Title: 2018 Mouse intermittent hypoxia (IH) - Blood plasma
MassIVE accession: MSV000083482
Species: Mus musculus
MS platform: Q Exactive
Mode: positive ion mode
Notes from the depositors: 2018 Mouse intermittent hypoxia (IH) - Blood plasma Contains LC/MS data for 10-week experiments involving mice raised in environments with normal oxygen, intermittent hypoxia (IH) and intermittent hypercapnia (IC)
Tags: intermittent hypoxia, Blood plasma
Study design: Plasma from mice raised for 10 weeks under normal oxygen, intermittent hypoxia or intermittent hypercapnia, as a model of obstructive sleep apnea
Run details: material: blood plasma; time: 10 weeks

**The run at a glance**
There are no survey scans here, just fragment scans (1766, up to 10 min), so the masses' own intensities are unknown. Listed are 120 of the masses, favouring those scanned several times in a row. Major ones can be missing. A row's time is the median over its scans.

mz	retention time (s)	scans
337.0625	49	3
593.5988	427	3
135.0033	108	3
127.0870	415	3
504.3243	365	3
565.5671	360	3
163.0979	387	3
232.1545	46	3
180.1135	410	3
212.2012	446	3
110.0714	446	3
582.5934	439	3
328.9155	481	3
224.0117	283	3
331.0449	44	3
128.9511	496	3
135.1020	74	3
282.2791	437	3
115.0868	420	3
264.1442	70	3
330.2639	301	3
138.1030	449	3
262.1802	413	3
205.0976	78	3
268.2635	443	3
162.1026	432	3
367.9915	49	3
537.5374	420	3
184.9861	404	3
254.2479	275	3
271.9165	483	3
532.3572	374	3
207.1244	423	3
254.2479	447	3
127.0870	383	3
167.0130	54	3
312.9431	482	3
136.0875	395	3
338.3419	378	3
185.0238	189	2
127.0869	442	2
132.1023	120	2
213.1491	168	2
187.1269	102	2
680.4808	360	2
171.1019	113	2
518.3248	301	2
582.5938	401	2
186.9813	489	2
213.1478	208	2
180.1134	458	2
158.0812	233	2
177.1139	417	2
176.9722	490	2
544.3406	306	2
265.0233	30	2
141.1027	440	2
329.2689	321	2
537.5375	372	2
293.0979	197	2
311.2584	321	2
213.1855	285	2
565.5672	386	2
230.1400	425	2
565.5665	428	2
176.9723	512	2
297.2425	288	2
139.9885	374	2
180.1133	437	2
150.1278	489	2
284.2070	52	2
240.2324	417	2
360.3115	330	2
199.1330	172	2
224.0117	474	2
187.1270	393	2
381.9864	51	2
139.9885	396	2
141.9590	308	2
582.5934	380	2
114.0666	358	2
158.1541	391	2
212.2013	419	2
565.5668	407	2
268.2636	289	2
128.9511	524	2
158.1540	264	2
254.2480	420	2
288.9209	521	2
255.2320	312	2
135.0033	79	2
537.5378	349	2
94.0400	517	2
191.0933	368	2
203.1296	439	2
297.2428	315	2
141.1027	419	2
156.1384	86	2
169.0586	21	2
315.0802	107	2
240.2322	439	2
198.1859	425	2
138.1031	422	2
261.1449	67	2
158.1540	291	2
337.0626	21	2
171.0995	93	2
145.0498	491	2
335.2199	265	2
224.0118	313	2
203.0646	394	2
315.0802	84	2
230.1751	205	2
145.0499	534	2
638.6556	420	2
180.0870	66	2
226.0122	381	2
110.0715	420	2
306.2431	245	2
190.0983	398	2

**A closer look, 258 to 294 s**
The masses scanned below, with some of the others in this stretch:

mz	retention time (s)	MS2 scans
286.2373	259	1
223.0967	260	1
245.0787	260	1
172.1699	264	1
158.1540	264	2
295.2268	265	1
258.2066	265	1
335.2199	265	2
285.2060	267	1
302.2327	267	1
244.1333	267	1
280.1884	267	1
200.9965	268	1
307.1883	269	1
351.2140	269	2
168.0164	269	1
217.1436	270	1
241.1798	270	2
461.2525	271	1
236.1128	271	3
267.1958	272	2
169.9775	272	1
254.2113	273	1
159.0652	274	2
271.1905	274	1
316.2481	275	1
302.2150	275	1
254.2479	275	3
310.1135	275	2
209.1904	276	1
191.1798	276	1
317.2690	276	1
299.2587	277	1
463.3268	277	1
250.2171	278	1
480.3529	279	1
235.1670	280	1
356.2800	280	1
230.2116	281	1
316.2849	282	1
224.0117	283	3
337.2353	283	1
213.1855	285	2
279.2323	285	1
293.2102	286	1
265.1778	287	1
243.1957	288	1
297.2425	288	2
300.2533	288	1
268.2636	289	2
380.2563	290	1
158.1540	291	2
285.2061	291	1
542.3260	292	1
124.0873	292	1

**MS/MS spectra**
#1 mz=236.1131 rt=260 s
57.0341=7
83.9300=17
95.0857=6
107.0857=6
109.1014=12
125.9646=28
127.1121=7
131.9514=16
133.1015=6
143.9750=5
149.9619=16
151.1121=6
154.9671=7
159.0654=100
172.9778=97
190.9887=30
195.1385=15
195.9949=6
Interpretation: [M+NH4]+ of C9H14O6, probably triacetin, CC(=O)OCC(COC(C)=O)OC(C)=O. Some main peaks are unassigned, so the spectrum may be mixed.

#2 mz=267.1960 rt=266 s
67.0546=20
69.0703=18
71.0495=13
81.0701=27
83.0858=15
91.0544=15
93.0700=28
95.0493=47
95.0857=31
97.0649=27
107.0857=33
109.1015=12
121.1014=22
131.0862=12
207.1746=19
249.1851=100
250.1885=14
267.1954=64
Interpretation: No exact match. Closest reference: FA 18:2;O3 ([M+H-2H2O]+ 293.2111), shifted by -26.0157 (-C2H2). Ion formula C16H27O3+. The link is tentative.

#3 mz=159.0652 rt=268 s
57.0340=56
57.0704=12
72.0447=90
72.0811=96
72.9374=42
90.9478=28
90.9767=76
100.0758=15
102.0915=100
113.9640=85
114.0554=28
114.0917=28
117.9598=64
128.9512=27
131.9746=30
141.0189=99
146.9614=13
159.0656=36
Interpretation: Best ion formula, uncertain: C7H11O4+. Possibly formed in the source. Some main peaks are unassigned, so the spectrum may be mixed.

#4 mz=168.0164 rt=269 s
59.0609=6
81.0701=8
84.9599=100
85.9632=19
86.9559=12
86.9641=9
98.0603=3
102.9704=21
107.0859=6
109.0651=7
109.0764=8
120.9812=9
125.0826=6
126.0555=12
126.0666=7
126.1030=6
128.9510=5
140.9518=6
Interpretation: Reads as inorganic or metal-containing ion. A better scan would help confirm this.

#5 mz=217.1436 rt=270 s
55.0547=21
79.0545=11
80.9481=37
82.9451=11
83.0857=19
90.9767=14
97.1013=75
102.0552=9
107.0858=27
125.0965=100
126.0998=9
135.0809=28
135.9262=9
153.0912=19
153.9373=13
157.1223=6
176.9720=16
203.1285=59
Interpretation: Tentatively Dimethyl azelate, COC(=O)CCCCCCCC(=O)OC (C11H20O4, [M+H]+). Class: Fatty Acyls.
Chance of each structure for C11H20O4 [M+H]+: Dimethyl azelate, COC(=O)CCCCCCCC(=O)OC: 68%; 10-Methoxy-10-oxodecanoic acid, COC(=O)CCCCCCCCC(=O)O: 4%; none of these: 28%

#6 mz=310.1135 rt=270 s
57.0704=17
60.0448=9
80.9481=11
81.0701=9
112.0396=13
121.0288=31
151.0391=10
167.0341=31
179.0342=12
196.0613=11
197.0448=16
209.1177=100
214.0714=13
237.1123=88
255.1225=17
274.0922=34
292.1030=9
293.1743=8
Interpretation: Precursor loses 2 H2O to 274.0922. The ion is C11H20NO9+. Some main peaks are unassigned, so the spectrum may be mixed.

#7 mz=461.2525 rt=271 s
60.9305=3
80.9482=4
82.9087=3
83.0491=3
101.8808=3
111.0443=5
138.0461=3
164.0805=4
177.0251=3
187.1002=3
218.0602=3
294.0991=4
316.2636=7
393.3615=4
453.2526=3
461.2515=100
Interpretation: Best ion formula, uncertain: C24H38NaO7+. Another ion of the same compound would help confirm this.

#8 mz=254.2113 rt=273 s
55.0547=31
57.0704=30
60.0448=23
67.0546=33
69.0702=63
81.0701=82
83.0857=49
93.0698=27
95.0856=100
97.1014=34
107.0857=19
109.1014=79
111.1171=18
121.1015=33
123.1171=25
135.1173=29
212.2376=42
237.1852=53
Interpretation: The ion is C15H28NO2+.

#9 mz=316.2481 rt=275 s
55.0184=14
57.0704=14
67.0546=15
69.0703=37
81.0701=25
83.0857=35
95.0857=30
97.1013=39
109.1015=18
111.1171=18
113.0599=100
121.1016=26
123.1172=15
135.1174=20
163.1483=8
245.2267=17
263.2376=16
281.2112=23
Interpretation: Likely formula C17H30O4 ([M+NH4]+, ion C17H34NO4+).

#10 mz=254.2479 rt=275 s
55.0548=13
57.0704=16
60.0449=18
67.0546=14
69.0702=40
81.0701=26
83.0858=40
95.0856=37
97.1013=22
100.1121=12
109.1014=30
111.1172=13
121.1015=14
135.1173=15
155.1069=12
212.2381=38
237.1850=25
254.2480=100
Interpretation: The ion is C16H32NO+.

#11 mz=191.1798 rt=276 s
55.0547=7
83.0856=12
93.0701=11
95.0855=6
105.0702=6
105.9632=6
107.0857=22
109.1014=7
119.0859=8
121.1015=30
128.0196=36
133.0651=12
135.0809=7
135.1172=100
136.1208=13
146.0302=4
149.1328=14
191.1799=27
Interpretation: The ion is C14H23+.

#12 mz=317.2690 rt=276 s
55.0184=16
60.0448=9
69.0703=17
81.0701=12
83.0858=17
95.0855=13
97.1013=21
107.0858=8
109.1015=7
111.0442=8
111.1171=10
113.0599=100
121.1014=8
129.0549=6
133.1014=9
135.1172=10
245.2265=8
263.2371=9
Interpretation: Likely formula C18H36O4 ([M+H]+, ion C18H37O4+). Class: Fatty Acyls.

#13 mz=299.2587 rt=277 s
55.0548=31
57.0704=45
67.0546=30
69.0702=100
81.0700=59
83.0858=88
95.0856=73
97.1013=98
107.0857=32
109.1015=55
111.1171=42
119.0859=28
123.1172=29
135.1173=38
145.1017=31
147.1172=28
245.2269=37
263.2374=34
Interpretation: Comes out with scan 12, and together they fit one molecule, C18H36O4, as [M+H]+ there and [M+H-H2O]+ here. The ion is then C18H35O3+.

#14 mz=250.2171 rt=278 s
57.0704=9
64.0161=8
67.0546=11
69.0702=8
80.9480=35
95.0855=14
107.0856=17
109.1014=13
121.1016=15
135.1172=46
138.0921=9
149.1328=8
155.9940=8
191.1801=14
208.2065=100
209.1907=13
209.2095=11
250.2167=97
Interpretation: The ion is C16H28NO+.

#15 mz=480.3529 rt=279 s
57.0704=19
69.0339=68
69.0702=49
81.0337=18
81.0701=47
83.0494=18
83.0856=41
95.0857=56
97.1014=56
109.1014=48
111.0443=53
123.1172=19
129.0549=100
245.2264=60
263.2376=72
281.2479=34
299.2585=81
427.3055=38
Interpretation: Likely formula C24H46O8 ([M+NH4]+, ion C24H50NO8+). Class: Fatty Acyls.

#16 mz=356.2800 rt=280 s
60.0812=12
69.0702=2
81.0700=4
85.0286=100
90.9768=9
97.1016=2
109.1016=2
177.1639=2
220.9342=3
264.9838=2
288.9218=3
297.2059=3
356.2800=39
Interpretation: Level 3: CAR 13:1 | C20H37NO4 | [M+H]+.

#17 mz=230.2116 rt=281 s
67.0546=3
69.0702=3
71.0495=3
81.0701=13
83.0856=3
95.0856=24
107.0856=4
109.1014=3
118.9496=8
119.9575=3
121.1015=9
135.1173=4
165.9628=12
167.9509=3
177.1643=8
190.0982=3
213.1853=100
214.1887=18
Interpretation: Likely formula C13H24O2 ([M+NH4]+, ion C13H28NO2+). Class: Organooxygen compounds.
Chance of each structure for C13H24O2 [M+NH4]+: 11-methyldodecane-2,10-dione, CC(=O)CCCCCCCC(=O)C(C)C: 8%; tridecane-2,12-dione, CC(=O)CCCCCCCCCC(C)=O: 5%; none of these: 87%

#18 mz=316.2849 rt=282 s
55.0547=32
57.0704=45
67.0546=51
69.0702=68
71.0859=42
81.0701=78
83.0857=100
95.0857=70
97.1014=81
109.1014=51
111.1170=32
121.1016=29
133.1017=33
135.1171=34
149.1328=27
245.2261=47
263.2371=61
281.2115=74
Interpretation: The ion is C18H38NO3+.

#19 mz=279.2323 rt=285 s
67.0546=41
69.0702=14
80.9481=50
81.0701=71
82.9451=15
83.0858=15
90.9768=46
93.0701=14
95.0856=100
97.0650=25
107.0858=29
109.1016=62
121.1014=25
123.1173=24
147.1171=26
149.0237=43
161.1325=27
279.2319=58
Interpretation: The ion is C18H31O2+. Class: Fatty Acyls.

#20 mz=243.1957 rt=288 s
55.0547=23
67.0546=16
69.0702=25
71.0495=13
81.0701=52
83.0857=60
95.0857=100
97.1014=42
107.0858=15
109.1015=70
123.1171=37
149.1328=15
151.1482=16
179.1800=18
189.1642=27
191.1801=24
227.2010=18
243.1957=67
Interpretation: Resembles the [M+H]+ spectrum of FA 18:2;O (m/z 297.2424); the precursor differs by -C4H6. So [M+H]+ of C14H26O3. The formula is firmer than the structure.

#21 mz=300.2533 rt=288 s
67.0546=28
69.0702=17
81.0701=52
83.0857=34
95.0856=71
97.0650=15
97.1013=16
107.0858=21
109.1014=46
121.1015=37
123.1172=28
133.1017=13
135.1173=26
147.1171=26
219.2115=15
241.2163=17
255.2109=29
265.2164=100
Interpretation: Best ion formula, uncertain: C17H34NO3+.

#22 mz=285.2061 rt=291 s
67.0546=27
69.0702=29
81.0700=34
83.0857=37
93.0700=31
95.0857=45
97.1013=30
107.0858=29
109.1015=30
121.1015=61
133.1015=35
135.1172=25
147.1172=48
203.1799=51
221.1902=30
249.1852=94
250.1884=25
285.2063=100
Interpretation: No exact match. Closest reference: FA 18:2;O3 ([M+H-H2O]+ 311.2217), shifted by -26.0157 (-C2H2). Ion formula C16H29O4+. Treat the relationship as a lead only.

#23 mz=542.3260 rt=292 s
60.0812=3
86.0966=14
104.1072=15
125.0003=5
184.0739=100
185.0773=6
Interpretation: Fragments are those of a lysophosphatidylcholine. Mass fits LPC 20:5, C28H48NO7P, as [M+H]+. Double-bond position and branching are not determined.

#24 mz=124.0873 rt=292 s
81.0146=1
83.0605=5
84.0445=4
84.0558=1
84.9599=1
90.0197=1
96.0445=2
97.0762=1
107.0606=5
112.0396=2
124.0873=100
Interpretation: The ion is C6H10N3+. Class: Diazines.

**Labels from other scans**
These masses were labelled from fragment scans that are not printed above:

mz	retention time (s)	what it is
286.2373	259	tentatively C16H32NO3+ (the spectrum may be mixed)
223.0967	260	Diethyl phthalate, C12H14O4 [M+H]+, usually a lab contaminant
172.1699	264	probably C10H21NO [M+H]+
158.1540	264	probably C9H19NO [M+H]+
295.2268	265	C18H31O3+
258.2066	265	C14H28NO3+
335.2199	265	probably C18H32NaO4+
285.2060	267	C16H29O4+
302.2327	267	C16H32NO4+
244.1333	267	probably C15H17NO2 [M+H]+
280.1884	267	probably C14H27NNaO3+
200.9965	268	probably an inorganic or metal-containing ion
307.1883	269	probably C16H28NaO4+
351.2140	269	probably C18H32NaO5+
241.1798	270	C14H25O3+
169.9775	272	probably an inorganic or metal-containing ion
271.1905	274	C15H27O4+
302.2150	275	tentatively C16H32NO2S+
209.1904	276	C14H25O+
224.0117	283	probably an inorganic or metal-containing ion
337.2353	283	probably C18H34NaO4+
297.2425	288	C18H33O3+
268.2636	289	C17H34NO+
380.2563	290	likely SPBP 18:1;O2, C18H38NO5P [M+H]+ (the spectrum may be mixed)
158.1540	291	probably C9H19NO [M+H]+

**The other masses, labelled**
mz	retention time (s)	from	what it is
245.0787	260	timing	probably [M+Na]+ of the molecule that gives 223.0967 (Diethyl phthalate), usually a lab contaminant
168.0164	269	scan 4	probably an inorganic or metal-containing ion
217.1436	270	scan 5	tentatively Dimethyl azelate, C11H20O4 [M+H]+
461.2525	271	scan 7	tentatively C24H38NaO7+
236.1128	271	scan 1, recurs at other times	likely triacetin, C9H14O6 [M+NH4]+ (the spectrum may be mixed) (perhaps background, or a peak's tail)
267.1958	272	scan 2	C16H27O3+
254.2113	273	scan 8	C15H28NO2+
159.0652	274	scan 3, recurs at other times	tentatively C7H11O4+ (the spectrum may be mixed) (perhaps background, or a peak's tail)
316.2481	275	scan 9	probably C17H30O4 [M+NH4]+
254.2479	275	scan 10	C16H32NO+
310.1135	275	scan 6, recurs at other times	probably C11H20NO9+ (the spectrum may be mixed) (perhaps background, or a peak's tail)
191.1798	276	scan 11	C14H23+
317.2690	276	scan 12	probably C18H36O4 [M+H]+
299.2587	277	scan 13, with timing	probably [M+H-H2O]+ of the molecule that gives 317.2690 (C18H36O4)
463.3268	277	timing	probably [M+H]+ of the molecule that gives 480.3529 (C24H46O8)
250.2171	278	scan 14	C16H28NO+
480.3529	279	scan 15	probably C24H46O8 [M+NH4]+
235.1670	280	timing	probably [M+Na]+ of the molecule that gives 230.2116 (C13H24O2)
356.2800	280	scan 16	CAR 13:1, C20H37NO4 [M+H]+
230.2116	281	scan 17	probably C13H24O2 [M+NH4]+
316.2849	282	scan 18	C18H38NO3+
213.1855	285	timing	probably [M+H]+ of the molecule that gives 230.2116 (C13H24O2)
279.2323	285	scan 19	C18H31O2+
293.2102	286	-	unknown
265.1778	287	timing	probably [M+Na]+ of the molecule that gives 243.1957 (C14H26O3)
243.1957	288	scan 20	probably C14H26O3 [M+H]+
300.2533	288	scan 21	tentatively C17H34NO3+
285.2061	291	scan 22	C16H29O4+
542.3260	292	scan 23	LPC 20:5, C28H48NO7P [M+H]+
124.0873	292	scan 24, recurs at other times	C6H10N3+ (perhaps background, or a peak's tail)

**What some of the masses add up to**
- At 260 s, 2 masses probably come from one molecule, Diethyl phthalate (C12H14O4), usually a lab contaminant: 223.0967 [M+H]+ and 245.0787 [M+Na]+.
- At 276 s, 2 masses probably come from one molecule, C18H36O4: 317.2690 [M+H]+ and 299.2587 [M+H-H2O]+.
- At 279 s, 2 masses probably come from one molecule, C24H46O8: 480.3529 [M+NH4]+ and 463.3268 [M+H]+.
- At 281 s, 3 masses probably come from one molecule, C13H24O2: 230.2116 [M+NH4]+, 213.1855 [M+H]+ and 235.1670 [M+Na]+.
- At 288 s, 2 masses probably come from one molecule, C14H26O3: 243.1957 [M+H]+ and 265.1778 [M+Na]+.